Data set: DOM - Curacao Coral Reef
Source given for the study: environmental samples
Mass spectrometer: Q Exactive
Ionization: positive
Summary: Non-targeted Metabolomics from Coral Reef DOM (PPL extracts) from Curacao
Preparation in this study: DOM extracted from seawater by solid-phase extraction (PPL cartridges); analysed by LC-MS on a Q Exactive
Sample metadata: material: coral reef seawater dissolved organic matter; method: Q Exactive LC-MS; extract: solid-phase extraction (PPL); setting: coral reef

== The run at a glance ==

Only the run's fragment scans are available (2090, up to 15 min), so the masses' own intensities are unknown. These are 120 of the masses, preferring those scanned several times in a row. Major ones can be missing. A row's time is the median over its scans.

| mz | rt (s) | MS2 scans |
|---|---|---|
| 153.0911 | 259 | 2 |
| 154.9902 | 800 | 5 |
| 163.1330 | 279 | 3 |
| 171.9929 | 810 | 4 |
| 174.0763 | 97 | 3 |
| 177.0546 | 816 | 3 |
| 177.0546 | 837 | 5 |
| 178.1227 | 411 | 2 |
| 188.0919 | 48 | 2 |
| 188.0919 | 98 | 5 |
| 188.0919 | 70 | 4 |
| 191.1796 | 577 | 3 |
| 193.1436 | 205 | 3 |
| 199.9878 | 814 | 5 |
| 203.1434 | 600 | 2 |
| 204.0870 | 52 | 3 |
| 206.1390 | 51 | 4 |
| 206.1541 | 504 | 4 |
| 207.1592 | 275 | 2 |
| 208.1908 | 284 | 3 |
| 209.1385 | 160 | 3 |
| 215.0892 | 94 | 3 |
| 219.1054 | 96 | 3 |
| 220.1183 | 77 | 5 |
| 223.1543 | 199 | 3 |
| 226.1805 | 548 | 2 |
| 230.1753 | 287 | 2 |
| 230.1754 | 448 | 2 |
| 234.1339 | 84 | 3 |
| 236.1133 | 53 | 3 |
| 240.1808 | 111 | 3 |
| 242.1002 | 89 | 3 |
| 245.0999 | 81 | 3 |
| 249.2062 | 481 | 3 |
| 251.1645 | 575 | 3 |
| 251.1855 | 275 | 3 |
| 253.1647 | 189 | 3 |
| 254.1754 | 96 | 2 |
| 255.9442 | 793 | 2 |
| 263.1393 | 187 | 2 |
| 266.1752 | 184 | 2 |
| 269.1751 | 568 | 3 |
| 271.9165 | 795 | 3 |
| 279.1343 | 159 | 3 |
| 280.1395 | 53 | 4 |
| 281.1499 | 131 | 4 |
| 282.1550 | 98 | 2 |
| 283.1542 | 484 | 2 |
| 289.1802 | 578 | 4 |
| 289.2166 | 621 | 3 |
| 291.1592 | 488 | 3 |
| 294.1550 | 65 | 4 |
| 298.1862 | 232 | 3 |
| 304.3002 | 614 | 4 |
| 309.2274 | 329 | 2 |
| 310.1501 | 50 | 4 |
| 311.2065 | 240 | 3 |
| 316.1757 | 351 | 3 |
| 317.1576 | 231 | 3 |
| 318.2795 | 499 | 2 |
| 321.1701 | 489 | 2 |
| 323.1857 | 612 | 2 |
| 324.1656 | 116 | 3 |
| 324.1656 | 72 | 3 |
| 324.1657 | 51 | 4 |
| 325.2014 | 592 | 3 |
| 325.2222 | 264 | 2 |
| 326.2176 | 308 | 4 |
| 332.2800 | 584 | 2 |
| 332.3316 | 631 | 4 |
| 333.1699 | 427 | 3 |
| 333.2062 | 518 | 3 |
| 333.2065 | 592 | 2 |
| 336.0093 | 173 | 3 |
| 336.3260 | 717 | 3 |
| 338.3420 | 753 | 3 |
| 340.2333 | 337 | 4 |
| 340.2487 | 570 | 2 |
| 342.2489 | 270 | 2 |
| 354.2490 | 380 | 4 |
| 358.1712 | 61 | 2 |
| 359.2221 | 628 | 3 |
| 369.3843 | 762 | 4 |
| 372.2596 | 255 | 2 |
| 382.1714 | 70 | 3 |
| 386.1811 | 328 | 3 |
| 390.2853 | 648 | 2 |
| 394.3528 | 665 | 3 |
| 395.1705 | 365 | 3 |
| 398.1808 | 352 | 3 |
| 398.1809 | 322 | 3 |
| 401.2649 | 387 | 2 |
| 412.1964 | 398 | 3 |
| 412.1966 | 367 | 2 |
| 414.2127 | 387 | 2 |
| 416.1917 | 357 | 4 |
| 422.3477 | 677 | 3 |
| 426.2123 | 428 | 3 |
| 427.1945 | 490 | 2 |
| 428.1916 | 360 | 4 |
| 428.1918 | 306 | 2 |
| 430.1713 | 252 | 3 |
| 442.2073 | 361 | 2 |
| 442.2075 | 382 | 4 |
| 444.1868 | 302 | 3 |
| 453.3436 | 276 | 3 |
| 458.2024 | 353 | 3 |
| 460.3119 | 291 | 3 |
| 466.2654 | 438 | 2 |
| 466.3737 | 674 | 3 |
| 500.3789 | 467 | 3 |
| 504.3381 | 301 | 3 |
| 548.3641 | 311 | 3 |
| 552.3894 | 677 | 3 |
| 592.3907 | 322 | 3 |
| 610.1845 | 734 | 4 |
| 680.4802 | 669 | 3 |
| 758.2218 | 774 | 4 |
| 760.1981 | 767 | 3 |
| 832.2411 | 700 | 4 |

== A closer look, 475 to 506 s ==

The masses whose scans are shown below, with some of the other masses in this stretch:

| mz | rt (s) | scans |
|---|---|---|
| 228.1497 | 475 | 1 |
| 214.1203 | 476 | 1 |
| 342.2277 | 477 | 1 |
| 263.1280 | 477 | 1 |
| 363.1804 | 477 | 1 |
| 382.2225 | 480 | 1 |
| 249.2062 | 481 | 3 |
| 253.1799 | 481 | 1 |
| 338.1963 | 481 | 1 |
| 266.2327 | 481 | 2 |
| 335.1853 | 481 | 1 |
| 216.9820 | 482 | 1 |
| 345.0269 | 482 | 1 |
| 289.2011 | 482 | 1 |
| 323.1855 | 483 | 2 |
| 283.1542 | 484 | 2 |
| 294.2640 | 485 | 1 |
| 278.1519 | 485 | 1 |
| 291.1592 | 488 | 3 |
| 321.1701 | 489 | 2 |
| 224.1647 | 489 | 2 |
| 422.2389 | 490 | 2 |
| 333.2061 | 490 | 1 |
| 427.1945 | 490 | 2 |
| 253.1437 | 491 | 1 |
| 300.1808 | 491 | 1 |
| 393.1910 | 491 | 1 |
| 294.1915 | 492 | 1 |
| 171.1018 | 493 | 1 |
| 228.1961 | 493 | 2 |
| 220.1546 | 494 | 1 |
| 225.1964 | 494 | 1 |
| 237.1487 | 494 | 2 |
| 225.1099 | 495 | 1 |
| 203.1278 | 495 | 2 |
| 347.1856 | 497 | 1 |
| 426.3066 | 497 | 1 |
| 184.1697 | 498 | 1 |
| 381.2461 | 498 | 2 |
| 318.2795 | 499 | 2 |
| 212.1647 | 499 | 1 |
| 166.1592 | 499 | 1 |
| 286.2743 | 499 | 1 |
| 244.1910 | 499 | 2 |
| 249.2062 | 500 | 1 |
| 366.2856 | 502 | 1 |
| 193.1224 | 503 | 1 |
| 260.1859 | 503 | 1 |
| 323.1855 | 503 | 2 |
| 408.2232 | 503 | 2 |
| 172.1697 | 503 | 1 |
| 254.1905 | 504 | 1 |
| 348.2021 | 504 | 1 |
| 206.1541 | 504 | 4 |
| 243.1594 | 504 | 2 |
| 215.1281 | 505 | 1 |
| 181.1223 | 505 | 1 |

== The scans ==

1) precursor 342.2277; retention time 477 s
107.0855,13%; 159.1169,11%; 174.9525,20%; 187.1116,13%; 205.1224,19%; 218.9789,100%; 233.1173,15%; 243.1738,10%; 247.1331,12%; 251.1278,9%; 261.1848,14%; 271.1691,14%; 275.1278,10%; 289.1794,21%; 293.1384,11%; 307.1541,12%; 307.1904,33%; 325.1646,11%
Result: Likely formula C18H28O5 ([M+NH4]+, ion C18H32NO5+). Some main peaks are unassigned, so the spectrum may be mixed.

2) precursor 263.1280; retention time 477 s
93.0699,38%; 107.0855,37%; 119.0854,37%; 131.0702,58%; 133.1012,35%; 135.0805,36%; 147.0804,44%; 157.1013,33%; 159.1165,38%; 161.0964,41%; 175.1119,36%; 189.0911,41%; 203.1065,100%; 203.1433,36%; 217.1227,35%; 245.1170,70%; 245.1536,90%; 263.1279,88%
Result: Ion formula C15H19O4+; adduct and structure open. Estimated probability 1.00.
Peak assignments: 93.0699 = C7H9+; 107.0855 = C8H11+; 119.0854 = C9H11+; 131.0702 = C6H11O3+; 133.1012 = C10H13+; 135.0805 = C9H11O+; 147.0804 = C10H11O+; 157.1013 = C12H13+; 159.1165 = C12H15+; 161.0964 = C11H13O+; 175.1119 = C12H15O+ loss of C3H4O3; 189.0911 = C12H13O2+ loss of C3H6O2; 203.1065 = C13H15O2+ loss of C2H4O2; 217.1227 = C14H17O2+ loss of CH2O2; 245.1170 = C15H17O3+ loss of H2O; 263.1279 = C15H19O4+ precursor

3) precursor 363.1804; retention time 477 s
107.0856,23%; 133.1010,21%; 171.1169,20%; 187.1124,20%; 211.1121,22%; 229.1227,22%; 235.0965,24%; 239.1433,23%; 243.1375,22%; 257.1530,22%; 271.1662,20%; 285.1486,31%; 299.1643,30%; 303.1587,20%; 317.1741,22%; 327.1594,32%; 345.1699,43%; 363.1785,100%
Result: Likely formula C20H26O6 ([M+H]+, ion C20H27O6+). Estimated probability 0.92.
Peak assignments: 107.0856 = C8H11+; 133.1010 = C10H13+; 171.1169 = C13H15+; 187.1124 = C13H15O+; 211.1121 = C15H15O+; 229.1227 = C15H17O2+; 235.0965 = C13H15O4+; 239.1433 = C17H19O+; 243.1375 = C16H19O2+; 257.1530 = C17H21O2+; 285.1486 = C18H21O3+ loss of C2H6O3; 299.1643 = C19H23O3+ loss of CH2O2 + H2O; 303.1587 = C18H23O4+ loss of C2H4O2; 317.1741 = C19H25O4+ loss of CH2O2; 327.1594 = C20H23O4+ loss of 2 H2O; 345.1699 = C20H25O5+ loss of H2O; 363.1785 = C20H27O6+ precursor

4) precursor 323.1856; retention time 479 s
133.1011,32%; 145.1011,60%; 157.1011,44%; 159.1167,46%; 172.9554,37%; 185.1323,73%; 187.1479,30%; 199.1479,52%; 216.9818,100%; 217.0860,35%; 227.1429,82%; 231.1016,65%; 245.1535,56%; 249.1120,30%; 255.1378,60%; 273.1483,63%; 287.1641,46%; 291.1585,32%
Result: Likely formula C18H26O5 ([M+H]+, ion C18H27O5+). Estimated probability 0.84.
Peak assignments: 133.1011 = C10H13+; 145.1011 = C11H13+; 157.1011 = C12H13+; 159.1167 = C12H15+; 185.1323 = C14H17+; 187.1479 = C14H19+; 199.1479 = C15H19+; 227.1429 = C16H19O+; 245.1535 = C16H21O2+ loss of C2H6O3; 249.1120 = C14H17O4+ loss of C4H10O; 255.1378 = C17H19O2+; 273.1483 = C17H21O3+; 287.1641 = C18H23O3+ loss of 2 H2O; 291.1585 = C17H23O4+ loss of CH4O

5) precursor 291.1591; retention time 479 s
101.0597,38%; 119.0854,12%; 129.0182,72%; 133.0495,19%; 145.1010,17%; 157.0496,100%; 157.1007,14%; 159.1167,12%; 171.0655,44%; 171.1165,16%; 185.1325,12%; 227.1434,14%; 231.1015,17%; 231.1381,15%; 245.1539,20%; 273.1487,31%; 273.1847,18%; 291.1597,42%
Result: Ion formula C17H23O4+; adduct and structure open. Estimated probability 0.97.
Peak assignments: 101.0597 = C5H9O2+; 119.0854 = C9H11+; 129.0182 = C5H5O4+; 133.0495 = C5H9O4+; 145.1010 = C11H13+; 157.0496 = C7H9O4+; 157.1007 = C12H13+; 159.1167 = C12H15+; 171.0655 = C8H11O4+; 171.1165 = C13H15+; 185.1325 = C14H17+; 227.1434 = C16H19O+ loss of CH2O2 + H2O; 231.1015 = C14H15O3+ loss of C3H8O; 231.1381 = C15H19O2+ loss of C2H4O2; 245.1539 = C16H21O2+ loss of CH2O2; 273.1487 = C17H21O3+ loss of H2O; 291.1597 = C17H23O4+ precursor

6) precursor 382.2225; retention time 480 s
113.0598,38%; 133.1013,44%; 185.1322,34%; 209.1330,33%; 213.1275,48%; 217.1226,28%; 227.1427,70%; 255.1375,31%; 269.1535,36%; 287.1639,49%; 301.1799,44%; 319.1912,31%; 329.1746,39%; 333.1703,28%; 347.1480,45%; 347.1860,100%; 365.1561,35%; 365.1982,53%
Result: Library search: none. No confident formula. Neutral losses: H2O + NH3 to 347.1860. Fragments with one fitting formula: 133.1013 C10H13+, 113.0598 C6H9O2+.

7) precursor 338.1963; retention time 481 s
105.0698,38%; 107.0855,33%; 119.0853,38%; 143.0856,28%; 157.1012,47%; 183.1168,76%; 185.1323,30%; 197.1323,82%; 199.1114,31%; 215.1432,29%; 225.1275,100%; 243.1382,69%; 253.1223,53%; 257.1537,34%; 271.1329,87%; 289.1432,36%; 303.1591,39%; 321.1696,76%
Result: Likely formula C18H24O5 ([M+NH4]+, ion C18H28NO5+). Estimated probability 1.00.
Peak assignments: 105.0698 = C8H9+; 107.0855 = C8H11+; 119.0853 = C9H11+; 143.0856 = C11H11+; 157.1012 = C12H13+; 183.1168 = C14H15+; 185.1323 = C14H17+; 197.1323 = C15H17+; 215.1432 = C15H19O+; 225.1275 = C16H17O+; 243.1382 = C16H19O2+; 253.1223 = C17H17O2+; 257.1537 = C17H21O2+; 271.1329 = C17H19O3+; 289.1432 = C17H21O4+; 303.1591 = C18H23O4+ loss of H2O + NH3; 321.1696 = C18H25O5+ loss of NH3

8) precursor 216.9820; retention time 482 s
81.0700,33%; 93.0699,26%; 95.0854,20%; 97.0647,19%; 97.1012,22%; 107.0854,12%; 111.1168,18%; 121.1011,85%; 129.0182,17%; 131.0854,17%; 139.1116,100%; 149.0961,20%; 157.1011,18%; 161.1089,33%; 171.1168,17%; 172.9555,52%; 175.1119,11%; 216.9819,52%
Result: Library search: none. No confident formula. Fragments with one fitting formula: 129.0182 C5H5O4+.

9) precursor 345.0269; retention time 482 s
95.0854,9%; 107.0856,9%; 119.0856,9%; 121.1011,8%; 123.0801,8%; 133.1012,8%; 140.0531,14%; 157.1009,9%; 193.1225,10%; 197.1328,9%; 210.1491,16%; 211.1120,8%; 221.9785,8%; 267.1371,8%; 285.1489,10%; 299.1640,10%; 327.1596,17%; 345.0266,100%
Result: Likely formula C13H16Cl2O5 ([M+Na]+, ion C13H16Cl2NaO5+). Estimated probability 0.92. Class: Benzene and substituted derivatives. This ion alone may not settle the call.
Peak assignments: 95.0854 = C7H11+; 107.0856 = C8H11+; 119.0856 = C9H11+; 121.1011 = C9H13+; 123.0801 = C8H11O+; 133.1012 = C10H13+; 157.1009 = C12H13+; 345.0266 = C13H16Cl2NaO5+ precursor

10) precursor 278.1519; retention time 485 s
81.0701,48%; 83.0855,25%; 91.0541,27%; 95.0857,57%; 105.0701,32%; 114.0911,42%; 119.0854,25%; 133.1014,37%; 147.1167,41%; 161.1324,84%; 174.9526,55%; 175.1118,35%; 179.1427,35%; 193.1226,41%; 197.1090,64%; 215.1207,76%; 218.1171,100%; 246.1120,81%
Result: Tentative composition C14H25KNO2+. This ion alone may not settle the call. Estimated probability 0.53.
Peak assignments: 81.0701 = C6H9+; 83.0855 = C6H11+; 91.0541 = C7H7+; 95.0857 = C7H11+; 105.0701 = C8H9+; 114.0911 = C6H12NO+; 119.0854 = C9H11+; 133.1014 = C10H13+; 147.1167 = C11H15+; 161.1324 = C12H17+; 175.1118 = C12H15O+; 179.1427 = C12H19O+ loss of C2H6KNO; 193.1226 = C12H17O2+

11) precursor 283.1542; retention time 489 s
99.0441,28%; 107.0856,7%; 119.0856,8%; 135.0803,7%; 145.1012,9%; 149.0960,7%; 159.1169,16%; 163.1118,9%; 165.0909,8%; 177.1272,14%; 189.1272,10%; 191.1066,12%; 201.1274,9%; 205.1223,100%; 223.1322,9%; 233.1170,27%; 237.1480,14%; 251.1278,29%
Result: Ion formula C15H23O5+; adduct and structure open. Estimated probability 1.00.
Peak assignments: 99.0441 = C5H7O2+; 107.0856 = C8H11+; 119.0856 = C9H11+; 135.0803 = C9H11O+; 145.1012 = C11H13+; 149.0960 = C10H13O+; 159.1169 = C12H15+; 163.1118 = C11H15O+; 165.0909 = C10H13O2+; 177.1272 = C12H17O+; 189.1272 = C13H17O+ loss of C2H6O4; 191.1066 = C12H15O2+ loss of C3H8O3; 201.1274 = C14H17O+; 205.1223 = C13H17O2+ loss of C2H6O3; 223.1322 = C13H19O3+ loss of C2H4O2; 233.1170 = C14H17O3+; 237.1480 = C14H21O3+ loss of CH2O2; 251.1278 = C14H19O4+ loss of CH4O

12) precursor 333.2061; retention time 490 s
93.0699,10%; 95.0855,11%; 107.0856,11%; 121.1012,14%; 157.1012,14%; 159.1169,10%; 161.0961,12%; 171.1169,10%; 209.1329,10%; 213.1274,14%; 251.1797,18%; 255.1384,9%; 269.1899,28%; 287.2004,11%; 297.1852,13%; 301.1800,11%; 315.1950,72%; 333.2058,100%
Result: Likely formula C20H28O4 ([M+H]+, ion C20H29O4+). Estimated probability 0.83.
Peak assignments: 93.0699 = C7H9+; 95.0855 = C7H11+; 107.0856 = C8H11+; 121.1012 = C9H13+; 157.1012 = C12H13+; 159.1169 = C12H15+; 161.0961 = C11H13O+; 171.1169 = C13H15+; 213.1274 = C15H17O+; 251.1797 = C19H23+; 255.1384 = C17H19O2+; 269.1899 = C19H25O+ loss of CH2O2 + H2O; 287.2004 = C19H27O2+ loss of CH2O2; 297.1852 = C20H25O2+ loss of 2 H2O; 301.1800 = C19H25O3+ loss of CH4O; 315.1950 = C20H27O3+ loss of H2O; 333.2058 = C20H29O4+ precursor

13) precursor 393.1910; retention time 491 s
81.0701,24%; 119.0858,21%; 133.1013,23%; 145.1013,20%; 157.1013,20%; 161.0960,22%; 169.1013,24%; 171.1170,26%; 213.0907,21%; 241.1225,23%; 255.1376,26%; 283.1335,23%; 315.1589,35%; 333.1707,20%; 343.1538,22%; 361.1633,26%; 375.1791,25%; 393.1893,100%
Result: Likely formula C21H28O7 ([M+H]+, ion C21H29O7+). Estimated probability 0.84.
Peak assignments: 81.0701 = C6H9+; 119.0858 = C9H11+; 133.1013 = C10H13+; 145.1013 = C11H13+; 157.1013 = C12H13+; 161.0960 = C11H13O+; 169.1013 = C13H13+; 171.1170 = C13H15+; 213.0907 = C14H13O2+; 241.1225 = C16H17O2+; 255.1376 = C17H19O2+; 283.1335 = C18H19O3+; 315.1589 = C19H23O4+ loss of C2H6O3; 333.1707 = C19H25O5+ loss of C2H4O2; 343.1538 = C20H23O5+; 361.1633 = C20H25O6+ loss of CH4O; 375.1791 = C21H27O6+ loss of H2O; 393.1893 = C21H29O7+ precursor

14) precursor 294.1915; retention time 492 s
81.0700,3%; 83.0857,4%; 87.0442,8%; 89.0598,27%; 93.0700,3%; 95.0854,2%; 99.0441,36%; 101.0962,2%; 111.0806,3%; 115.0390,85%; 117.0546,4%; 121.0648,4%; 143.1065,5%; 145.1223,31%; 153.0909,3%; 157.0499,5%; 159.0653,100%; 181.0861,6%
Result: Likely formula C13H24O6 ([M+NH4]+, ion C13H28NO6+). Estimated probability 0.76.
Peak assignments: 87.0442 = C4H7O2+; 89.0598 = C4H9O2+; 99.0441 = C5H7O2+; 115.0390 = C5H7O3+; 117.0546 = C5H9O3+; 143.1065 = C8H15O2+; 145.1223 = C8H17O2+; 157.0499 = C7H9O4+; 159.0653 = C7H11O4+; 181.0861 = C10H13O3+

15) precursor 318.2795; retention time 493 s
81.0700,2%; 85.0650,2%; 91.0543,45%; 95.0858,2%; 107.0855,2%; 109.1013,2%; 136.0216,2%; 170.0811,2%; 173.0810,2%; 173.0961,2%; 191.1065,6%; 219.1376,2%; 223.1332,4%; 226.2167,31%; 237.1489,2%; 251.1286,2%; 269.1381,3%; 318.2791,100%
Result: Likely formula C21H36NO ([M]+, ion C21H36NO+). Estimated probability 0.89.
Peak assignments: 85.0650 = C5H9O+; 91.0543 = C7H7+; 95.0858 = C7H11+; 109.1013 = C8H13+; 226.2167 = C14H28NO+ loss of C7H8; 318.2791 = C21H36NO+ precursor
Possible structures for C21H36NO [M]+ (probability): CC(=O)CCCCCCCCCC[N+](C)(C)Cc1ccccc1 (in silico): 0.18; something else: 0.82

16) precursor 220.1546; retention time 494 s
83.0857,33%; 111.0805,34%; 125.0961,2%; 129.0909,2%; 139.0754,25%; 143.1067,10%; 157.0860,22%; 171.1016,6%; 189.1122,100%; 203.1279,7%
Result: Likely formula C10H18O4 ([M+NH4]+, ion C10H22NO4+). Estimated probability 0.99.
Peak assignments: 83.0857 = C6H11+; 111.0805 = C7H11O+; 139.0754 = C8H11O2+; 143.1067 = C8H15O2+ loss of C2H7NO2; 157.0860 = C8H13O3+; 171.1016 = C9H15O3+; 189.1122 = C9H17O4+ loss of CH5N; 203.1279 = C10H19O4+ loss of NH3
Possible structures for C10H18O4 [M+NH4]+ (probability): Dimethyl suberate, COC(=O)CCCCCCC(=O)OC: 0.43; COC(=O)CCCCCCCC(=O)O: 0.04; Sebacic acid, O=C(O)CCCCCCCCC(=O)O: 0.03; something else: 0.50

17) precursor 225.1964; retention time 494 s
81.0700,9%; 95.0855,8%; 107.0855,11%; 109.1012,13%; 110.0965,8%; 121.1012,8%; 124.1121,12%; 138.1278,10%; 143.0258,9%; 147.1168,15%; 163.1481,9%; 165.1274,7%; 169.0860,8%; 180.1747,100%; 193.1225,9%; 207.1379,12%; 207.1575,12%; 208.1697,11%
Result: Ion formula C13H25N2O+; adduct and structure open. Estimated probability 0.98.
Peak assignments: 81.0700 = C6H9+; 95.0855 = C7H11+; 107.0855 = C8H11+; 109.1012 = C8H13+; 110.0965 = C7H12N+; 121.1012 = C9H13+; 124.1121 = C8H14N+; 138.1278 = C9H16N+ loss of C4H9NO; 147.1168 = C11H15+; 163.1481 = C12H19+ loss of CH6N2O; 165.1274 = C11H17O+ loss of C2H8N2; 180.1747 = C12H22N+ loss of CH3NO; 208.1697 = C13H22NO+ loss of NH3

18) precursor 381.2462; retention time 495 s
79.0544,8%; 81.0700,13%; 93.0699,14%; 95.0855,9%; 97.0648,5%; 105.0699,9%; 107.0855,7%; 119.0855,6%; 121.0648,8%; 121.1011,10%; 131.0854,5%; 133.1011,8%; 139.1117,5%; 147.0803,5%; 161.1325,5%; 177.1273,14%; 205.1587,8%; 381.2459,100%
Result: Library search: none. Ranked ion formulas (unconfirmed): C22H37O3S+ 0.55. Under C22H37O3S+: peaks explained: 205.1587 C14H21O+, 177.1273 C12H17O+, 161.1325 C12H17+, 147.0803 C10H11O+, 139.1117 C9H15O+, 133.1011 C10H13+, 131.0854 C10H11+, 121.1011 C9H13+, 121.0648 C8H9O+, 119.0855 C9H11+, 107.0855 C8H11+, 105.0699 C8H9+, 97.0648 C6H9O+, 95.0855 C7H11+, 93.0699 C7H9+, 81.0700 C6H9+, 79.0544 C6H7+.

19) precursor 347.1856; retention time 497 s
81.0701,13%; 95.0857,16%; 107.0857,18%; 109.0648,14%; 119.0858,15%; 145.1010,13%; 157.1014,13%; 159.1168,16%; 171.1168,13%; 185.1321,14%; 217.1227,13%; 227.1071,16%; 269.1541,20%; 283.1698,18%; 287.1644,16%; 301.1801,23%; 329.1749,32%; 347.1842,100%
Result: Ion formula C20H27O5+; adduct and structure open. Estimated probability 1.00.
Peak assignments: 81.0701 = C6H9+; 95.0857 = C7H11+; 107.0857 = C8H11+; 109.0648 = C7H9O+; 119.0858 = C9H11+; 145.1010 = C11H13+; 157.1014 = C12H13+; 159.1168 = C12H15+; 171.1168 = C13H15+; 185.1321 = C14H17+; 217.1227 = C14H17O2+; 227.1071 = C15H15O2+; 269.1541 = C18H21O2+ loss of C2H6O3; 283.1698 = C19H23O2+ loss of CH2O2 + H2O; 287.1644 = C18H23O3+ loss of C2H4O2; 301.1801 = C19H25O3+ loss of CH2O2; 329.1749 = C20H25O4+ loss of H2O; 347.1842 = C20H27O5+ precursor

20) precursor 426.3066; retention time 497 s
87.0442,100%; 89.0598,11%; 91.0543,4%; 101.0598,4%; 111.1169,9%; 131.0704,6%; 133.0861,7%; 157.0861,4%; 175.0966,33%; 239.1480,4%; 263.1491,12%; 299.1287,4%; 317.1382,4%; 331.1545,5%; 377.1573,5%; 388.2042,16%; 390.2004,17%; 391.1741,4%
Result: Likely formula C20H40O8 ([M+NH4]+, ion C20H44NO8+). Estimated probability 0.93.
Peak assignments: 87.0442 = C4H7O2+; 89.0598 = C4H9O2+; 101.0598 = C5H9O2+; 111.1169 = C8H15+; 131.0704 = C6H11O3+; 133.0861 = C6H13O3+; 175.0966 = C8H15O4+; 239.1480 = C10H23O6+

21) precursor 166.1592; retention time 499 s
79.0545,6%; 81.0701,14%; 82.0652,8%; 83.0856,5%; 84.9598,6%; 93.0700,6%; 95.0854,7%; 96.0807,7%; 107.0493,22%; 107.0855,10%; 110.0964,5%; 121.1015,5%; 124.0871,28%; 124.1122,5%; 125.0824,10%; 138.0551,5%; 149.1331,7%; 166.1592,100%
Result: Tentative composition C11H20N+. Possibly formed in the source.

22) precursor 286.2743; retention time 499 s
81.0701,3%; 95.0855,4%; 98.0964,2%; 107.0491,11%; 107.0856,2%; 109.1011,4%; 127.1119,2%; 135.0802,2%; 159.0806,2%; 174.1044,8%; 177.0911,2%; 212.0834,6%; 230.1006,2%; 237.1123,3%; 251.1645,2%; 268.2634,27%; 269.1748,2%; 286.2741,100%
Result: Ion formula C17H36NO2+; adduct and structure open. Estimated probability 0.97.
Peak assignments: 81.0701 = C6H9+; 95.0855 = C7H11+; 98.0964 = C6H12N+; 107.0856 = C8H11+; 109.1011 = C8H13+; 127.1119 = C8H15O+; 268.2634 = C17H34NO+ loss of H2O; 286.2741 = C17H36NO2+ precursor

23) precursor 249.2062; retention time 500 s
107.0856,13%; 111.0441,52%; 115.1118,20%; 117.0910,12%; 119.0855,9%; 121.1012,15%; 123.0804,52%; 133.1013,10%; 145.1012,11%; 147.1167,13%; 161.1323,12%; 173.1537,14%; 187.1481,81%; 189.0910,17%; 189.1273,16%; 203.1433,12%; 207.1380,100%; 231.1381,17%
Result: Likely formula C13H28O4 ([M+H]+, ion C13H29O4+).

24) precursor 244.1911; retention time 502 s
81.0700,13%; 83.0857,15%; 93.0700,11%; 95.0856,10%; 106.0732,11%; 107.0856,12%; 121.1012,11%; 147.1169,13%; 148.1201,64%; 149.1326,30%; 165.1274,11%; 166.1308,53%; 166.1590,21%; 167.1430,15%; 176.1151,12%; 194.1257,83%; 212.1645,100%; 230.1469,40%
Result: Tentative composition C13H26NO3+. Estimated probability 0.79.
Peak assignments: 81.0700 = C6H9+; 83.0857 = C6H11+; 93.0700 = C7H9+; 95.0856 = C7H11+; 107.0856 = C8H11+; 121.1012 = C9H13+; 147.1169 = C11H15+; 149.1326 = C11H17+; 165.1274 = C11H17O+; 166.1590 = C11H20N+ loss of C2H6O3; 167.1430 = C11H19O+ loss of C2H7NO2; 212.1645 = C12H22NO2+ loss of CH4O

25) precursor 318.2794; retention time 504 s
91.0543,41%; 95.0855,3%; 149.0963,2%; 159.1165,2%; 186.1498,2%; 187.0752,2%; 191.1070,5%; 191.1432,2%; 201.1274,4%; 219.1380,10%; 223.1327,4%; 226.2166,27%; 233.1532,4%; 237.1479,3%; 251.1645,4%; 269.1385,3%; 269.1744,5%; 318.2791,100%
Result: Ion formula C21H36NO+; adduct and structure open. This scan alone may not settle the call. Estimated probability 0.92.
Peak assignments: 91.0543 = C7H7+; 95.0855 = C7H11+; 149.0963 = C10H13O+; 159.1165 = C12H15+; 191.1432 = C13H19O+; 226.2166 = C14H28NO+ loss of C7H8; 318.2791 = C21H36NO+ precursor

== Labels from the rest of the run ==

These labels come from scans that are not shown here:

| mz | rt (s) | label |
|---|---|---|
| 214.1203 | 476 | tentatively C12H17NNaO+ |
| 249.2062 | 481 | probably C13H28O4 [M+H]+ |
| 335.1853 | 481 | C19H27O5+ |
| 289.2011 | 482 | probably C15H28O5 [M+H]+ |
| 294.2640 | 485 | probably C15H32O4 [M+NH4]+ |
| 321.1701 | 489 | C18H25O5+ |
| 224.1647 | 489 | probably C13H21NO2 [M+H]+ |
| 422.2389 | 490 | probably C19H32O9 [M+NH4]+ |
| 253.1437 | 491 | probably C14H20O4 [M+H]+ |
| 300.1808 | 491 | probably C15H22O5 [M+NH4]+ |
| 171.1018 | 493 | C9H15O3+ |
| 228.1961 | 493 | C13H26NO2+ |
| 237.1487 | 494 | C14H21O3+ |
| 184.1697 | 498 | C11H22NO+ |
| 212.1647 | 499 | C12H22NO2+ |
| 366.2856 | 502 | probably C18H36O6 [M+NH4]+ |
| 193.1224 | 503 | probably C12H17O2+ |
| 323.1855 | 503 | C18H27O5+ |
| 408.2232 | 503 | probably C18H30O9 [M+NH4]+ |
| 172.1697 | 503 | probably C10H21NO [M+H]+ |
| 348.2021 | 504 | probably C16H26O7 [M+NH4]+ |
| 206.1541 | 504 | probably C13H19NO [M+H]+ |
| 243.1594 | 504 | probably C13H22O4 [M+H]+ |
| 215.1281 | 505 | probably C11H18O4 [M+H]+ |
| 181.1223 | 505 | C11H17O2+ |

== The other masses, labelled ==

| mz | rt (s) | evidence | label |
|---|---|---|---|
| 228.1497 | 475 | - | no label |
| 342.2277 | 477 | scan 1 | probably C18H28O5 [M+NH4]+ (the spectrum may be mixed) |
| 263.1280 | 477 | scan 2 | C15H19O4+ |
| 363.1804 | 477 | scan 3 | probably C20H26O6 [M+H]+ |
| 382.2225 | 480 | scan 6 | no label |
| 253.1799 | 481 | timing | probably [M+H-2H2O]+ of the molecule that gives 289.2011 (C15H28O5) |
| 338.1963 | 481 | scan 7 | probably C18H24O5 [M+NH4]+ |
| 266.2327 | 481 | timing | probably [M+NH4]+ of the molecule that gives 249.2062 (C13H28O4) |
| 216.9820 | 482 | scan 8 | no label |
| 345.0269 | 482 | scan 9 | probably C13H16Cl2O5 [M+Na]+ |
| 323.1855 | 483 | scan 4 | probably C18H26O5 [M+H]+ |
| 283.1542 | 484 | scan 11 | C15H23O5+ |
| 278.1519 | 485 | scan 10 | tentatively C14H25KNO2+ |
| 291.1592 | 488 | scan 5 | C17H23O4+ |
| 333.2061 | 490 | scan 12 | probably C20H28O4 [M+H]+ |
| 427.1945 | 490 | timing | probably [M+Na]+ of the molecule that gives 422.2389 (C19H32O9) |
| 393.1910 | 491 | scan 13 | probably C21H28O7 [M+H]+ |
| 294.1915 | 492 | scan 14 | probably C13H24O6 [M+NH4]+ |
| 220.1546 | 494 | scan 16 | probably C10H18O4 [M+NH4]+ |
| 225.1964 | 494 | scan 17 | C13H25N2O+ |
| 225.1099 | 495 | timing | probably [M+Na]+ of the molecule that gives 220.1546 (C10H18O4) |
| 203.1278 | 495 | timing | probably [M+H]+ of the molecule that gives 220.1546 (C10H18O4) |
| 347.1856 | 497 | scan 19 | C20H27O5+ |
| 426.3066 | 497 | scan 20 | probably C20H40O8 [M+NH4]+ |
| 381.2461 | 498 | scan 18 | no label |
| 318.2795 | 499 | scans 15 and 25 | probably C21H36NO [M]+ |
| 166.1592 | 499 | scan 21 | tentatively C11H20N+ |
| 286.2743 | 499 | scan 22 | C17H36NO2+ |
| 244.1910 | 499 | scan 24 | tentatively C13H26NO3+ |
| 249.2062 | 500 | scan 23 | probably C13H28O4 [M+H]+ |
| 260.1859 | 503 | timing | probably [M+NH4]+ of the molecule that gives 243.1594 (C13H22O4) |
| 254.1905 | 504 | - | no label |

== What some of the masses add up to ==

- At 481 s, 2 masses probably come from one molecule, C13H28O4: 249.2062 [M+H]+ and 266.2327 [M+NH4]+.
- At 482 s, 2 masses probably come from one molecule, C15H28O5: 289.2011 [M+H]+ and 253.1799 [M+H-2H2O]+.
- At 490 s, 2 masses probably come from one molecule, C19H32O9: 422.2389 [M+NH4]+ and 427.1945 [M+Na]+.
- At 494 s, 3 masses probably come from one molecule, C10H18O4: 220.1546 [M+NH4]+, 203.1278 [M+H]+ and 225.1099 [M+Na]+.
- At 504 s, 2 masses probably come from one molecule, C13H22O4: 243.1594 [M+H]+ and 260.1859 [M+NH4]+.